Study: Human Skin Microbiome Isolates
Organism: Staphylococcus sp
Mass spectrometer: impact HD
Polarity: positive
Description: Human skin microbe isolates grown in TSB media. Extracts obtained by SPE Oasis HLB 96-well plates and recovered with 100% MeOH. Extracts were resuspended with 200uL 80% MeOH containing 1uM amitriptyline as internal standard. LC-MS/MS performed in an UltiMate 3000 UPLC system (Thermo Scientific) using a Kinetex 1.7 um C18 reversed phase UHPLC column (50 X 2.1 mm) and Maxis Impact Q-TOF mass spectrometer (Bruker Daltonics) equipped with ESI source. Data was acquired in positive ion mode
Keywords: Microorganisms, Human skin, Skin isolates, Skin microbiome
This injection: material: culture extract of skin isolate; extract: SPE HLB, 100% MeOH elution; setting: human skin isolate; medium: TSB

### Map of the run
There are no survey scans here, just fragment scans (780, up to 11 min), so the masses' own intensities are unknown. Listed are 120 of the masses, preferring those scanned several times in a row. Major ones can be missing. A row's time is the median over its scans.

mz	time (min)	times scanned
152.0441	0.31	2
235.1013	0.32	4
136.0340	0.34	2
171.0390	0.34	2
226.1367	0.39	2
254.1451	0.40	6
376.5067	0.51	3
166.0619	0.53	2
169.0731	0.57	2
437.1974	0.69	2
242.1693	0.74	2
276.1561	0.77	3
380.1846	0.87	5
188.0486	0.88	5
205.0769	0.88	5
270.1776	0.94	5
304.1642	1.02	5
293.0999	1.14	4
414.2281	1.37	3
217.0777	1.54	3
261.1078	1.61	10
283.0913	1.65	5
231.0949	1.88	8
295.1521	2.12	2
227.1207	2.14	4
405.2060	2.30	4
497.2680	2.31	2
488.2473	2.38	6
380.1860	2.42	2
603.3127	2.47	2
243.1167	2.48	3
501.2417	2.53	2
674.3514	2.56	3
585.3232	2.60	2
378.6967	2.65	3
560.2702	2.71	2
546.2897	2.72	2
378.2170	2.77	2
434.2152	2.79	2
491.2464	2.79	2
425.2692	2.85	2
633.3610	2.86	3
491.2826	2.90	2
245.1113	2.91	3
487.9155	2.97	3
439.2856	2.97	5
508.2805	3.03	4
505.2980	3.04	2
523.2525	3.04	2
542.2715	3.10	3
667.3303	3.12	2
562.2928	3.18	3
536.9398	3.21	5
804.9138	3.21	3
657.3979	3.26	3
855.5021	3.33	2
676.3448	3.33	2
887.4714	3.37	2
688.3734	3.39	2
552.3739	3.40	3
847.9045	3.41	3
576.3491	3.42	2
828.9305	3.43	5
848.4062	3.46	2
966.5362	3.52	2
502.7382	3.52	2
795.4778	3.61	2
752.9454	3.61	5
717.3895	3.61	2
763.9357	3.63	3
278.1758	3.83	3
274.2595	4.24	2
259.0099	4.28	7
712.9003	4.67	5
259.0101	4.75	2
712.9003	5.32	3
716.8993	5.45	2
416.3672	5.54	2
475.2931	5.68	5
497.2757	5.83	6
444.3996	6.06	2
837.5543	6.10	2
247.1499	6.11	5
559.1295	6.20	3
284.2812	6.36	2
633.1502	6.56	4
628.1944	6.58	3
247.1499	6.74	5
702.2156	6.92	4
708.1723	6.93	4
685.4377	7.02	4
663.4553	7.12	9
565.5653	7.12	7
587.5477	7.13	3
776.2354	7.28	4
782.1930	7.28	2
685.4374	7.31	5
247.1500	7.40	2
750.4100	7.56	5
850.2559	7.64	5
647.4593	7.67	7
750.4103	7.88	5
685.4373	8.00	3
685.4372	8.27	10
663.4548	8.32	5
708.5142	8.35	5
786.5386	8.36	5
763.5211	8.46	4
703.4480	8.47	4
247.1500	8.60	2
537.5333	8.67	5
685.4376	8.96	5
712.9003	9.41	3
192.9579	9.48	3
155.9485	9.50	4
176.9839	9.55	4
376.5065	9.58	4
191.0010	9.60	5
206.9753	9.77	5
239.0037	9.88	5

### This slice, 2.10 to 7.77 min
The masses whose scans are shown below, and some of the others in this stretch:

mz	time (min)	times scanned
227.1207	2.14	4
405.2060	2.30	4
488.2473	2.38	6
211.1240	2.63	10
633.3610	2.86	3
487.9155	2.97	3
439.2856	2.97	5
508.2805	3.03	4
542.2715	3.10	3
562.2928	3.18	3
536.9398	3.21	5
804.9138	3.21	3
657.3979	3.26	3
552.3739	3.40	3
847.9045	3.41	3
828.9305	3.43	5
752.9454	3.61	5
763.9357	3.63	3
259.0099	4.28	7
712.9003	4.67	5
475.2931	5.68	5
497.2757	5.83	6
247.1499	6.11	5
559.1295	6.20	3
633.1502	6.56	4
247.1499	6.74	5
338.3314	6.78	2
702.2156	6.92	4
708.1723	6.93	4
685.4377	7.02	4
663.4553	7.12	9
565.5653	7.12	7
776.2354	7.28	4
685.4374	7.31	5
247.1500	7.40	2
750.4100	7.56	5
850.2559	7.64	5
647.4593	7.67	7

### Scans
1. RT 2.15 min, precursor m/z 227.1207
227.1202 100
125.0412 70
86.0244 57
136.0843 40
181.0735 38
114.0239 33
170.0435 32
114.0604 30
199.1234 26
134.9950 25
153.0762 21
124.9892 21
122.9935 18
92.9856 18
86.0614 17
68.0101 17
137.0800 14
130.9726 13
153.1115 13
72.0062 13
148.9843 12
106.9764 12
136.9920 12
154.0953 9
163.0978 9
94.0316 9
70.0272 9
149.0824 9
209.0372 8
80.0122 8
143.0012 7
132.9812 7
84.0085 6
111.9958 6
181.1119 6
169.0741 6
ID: No confident formula. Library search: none.

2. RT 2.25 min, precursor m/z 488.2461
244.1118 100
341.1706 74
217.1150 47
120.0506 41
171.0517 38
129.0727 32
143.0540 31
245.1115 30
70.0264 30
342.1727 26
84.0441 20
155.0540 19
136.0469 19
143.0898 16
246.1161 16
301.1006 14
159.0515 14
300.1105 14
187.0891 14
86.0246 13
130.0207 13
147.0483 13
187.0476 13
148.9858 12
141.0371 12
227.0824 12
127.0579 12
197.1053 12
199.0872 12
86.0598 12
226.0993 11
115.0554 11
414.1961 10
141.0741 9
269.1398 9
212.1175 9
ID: By mass alone: 86.0598 C4H8NO+, 84.0441 C4H6NO+. Possible markers: 84.0441 (glutamate or glutamine fragment). No confident formula. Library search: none.

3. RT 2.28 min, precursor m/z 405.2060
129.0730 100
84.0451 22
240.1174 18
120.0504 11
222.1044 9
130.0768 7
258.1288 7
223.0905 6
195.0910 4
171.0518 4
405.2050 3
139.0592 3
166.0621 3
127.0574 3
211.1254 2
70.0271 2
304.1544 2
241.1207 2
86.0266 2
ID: Likely magnesium adduct ion: MgC14H34N2O8Na+. Estimated probability 0.58.

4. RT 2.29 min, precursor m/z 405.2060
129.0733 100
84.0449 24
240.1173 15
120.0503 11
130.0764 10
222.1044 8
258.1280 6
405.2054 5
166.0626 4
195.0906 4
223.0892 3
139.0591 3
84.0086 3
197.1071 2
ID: Likely magnesium adduct ion: MgC14H34N2O8Na+. Estimated probability 0.58.

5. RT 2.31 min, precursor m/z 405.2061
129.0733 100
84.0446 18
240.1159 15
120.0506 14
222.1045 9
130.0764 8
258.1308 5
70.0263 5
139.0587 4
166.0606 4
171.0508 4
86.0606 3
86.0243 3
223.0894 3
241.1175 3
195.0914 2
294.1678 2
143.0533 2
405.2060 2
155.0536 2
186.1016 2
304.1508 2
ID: Likely magnesium adduct ion: MgC14H34N2O8Na+. Estimated probability 0.58.

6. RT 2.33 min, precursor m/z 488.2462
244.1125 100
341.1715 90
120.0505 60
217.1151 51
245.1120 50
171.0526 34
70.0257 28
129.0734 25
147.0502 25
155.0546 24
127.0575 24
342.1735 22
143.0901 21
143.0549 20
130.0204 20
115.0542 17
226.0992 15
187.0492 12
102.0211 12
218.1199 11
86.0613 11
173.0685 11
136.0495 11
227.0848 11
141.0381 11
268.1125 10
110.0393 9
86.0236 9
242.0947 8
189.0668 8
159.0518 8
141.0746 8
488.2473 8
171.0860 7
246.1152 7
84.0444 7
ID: By mass alone: 115.0542 C9H7+, 86.0236 C3H4NO2+, 84.0444 C4H6NO+. No confident formula. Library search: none.

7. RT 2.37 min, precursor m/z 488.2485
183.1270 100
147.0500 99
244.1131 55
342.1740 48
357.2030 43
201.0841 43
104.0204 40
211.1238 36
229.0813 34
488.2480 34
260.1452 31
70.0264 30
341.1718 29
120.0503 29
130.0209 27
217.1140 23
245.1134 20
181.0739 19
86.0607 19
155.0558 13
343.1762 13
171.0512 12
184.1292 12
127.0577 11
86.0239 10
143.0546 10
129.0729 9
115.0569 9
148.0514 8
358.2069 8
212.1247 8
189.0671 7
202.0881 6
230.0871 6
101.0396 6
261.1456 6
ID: By mass alone: 86.0239 C3H4NO2+. No confident formula. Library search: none.

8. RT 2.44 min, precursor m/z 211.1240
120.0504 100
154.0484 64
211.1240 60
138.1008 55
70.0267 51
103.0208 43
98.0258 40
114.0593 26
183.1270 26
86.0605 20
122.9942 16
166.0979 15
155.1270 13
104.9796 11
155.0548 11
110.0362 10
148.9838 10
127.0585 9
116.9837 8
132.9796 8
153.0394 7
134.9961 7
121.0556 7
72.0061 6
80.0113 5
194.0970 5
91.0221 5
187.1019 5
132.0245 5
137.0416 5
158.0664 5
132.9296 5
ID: No confident formula. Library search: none.

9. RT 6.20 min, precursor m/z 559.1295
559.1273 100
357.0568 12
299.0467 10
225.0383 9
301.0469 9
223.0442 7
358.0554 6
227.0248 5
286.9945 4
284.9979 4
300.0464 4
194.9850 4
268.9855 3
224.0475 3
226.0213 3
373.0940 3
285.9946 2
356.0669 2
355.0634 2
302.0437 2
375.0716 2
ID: Ion formula probably C26H25ClN6NaO3S+. A better scan would help confirm this. Estimated probability 0.69.
Chance of each structure for C26H25ClN6O3S [M+Na]+:
- N#CCCN(C1CCCC1)S(=O)(=O)c1ccc(Nc2ncc3c(n2)-c2ccc(Cl)cc2NC(=O)C3)cc1 (0.08)
- [C-]#[N+]CCN(C1CCCC1)S(=O)(=O)c1ccc(Nc2ncc3c(n2)-c2ccc(Cl)cc2NC(=O)C3)cc1 (0.03)
- none of these (0.89)
Fragment ions:
- 559.1273 C26H25ClN6NaO3S+ (precursor)
- 375.0716 C22H16ClN2S+
- 356.0669 C18H12ClN5Na+
- 286.9945 C10H5ClN4NaO3+
- 225.0383 C9H6N4NaO2+

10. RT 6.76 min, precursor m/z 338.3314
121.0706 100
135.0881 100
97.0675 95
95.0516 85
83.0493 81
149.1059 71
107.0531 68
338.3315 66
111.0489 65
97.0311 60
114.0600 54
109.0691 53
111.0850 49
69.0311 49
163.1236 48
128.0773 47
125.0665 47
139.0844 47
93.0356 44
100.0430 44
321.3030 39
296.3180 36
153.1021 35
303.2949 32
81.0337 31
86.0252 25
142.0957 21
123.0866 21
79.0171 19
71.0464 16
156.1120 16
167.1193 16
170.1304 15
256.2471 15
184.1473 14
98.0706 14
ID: Precursor loses NH3 to 321.3030. By mass alone: 83.0493 C5H7O+, 81.0337 C5H5O+. No confident formula. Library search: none.

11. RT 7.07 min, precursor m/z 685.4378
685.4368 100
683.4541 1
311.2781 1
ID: The ion is C42H63NaO4P+. This ion alone may not settle the call.

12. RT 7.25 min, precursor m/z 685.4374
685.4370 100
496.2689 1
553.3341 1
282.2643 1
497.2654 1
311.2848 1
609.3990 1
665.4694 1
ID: The ion is C42H63NaO4P+. This ion alone may not settle the call.

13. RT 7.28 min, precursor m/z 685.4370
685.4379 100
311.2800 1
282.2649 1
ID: Ion formula probably C37H67O7P2+. A better scan would help confirm this.

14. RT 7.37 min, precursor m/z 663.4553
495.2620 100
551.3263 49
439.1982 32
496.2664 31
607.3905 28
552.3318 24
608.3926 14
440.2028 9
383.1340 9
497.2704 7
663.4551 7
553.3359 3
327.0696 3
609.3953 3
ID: The ion is C42H64O4P+. A better scan would help confirm this.

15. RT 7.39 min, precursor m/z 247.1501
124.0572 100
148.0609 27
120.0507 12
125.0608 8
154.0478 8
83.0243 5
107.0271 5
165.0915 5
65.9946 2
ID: No confident formula. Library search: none.

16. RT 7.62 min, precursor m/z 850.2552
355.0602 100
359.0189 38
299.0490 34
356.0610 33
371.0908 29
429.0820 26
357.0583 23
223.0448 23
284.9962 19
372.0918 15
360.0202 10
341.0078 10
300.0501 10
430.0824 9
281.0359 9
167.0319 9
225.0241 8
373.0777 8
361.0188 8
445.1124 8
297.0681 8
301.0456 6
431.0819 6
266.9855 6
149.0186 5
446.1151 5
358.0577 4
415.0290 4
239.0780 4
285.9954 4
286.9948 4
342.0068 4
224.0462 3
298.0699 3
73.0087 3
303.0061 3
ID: Ion formula probably C42H44NO18+. This ion alone may not settle the call. Estimated probability 0.78.
Fragment ions:
- 445.1124 C22H21O10+
- 431.0819 C17H19O13+
- 429.0820 C21H17O10+
- 415.0290 C19H11O11+
- 373.0777 C15H17O11+
- 372.0918 C15H18NO10+
- 371.0908 C23H15O5+
- 361.0188 C16H9O10+
- 284.9962 C6H7NO12+•
- 225.0241 C6H9O9+
- 223.0448 C7H11O8+

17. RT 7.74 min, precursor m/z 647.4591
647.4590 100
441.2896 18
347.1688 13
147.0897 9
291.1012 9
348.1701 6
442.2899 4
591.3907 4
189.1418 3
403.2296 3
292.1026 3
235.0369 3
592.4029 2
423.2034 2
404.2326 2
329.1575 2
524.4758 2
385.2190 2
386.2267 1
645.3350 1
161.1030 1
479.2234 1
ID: The ion is C42H64O3P+. A better scan would help confirm this.

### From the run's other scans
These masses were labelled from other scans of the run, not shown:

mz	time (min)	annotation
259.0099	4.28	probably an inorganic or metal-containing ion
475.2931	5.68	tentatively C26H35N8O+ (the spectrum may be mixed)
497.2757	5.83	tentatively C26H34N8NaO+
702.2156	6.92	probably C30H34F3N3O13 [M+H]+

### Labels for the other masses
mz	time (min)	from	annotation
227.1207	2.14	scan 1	no label
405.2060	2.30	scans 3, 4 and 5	probably a magnesium adduct ion
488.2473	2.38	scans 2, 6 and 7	no label
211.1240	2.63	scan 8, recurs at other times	no label (perhaps background, or a peak's tail)
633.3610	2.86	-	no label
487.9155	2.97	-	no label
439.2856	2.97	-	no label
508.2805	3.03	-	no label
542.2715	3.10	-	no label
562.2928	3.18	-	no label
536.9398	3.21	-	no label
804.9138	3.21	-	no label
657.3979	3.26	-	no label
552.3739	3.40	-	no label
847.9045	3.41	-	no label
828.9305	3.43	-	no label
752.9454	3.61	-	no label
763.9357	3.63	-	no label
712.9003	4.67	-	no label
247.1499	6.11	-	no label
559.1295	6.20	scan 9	tentatively C26H25ClN6NaO3S+
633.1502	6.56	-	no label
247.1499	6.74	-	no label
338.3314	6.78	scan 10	no label
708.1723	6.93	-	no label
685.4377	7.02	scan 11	probably C42H63NaO4P+
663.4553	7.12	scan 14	probably C42H64O4P+
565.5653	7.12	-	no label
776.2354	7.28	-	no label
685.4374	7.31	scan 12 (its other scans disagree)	probably C42H63NaO4P+
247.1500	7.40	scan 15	no label
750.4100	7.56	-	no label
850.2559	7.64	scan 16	tentatively C42H44NO18+
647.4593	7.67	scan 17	probably C42H64O3P+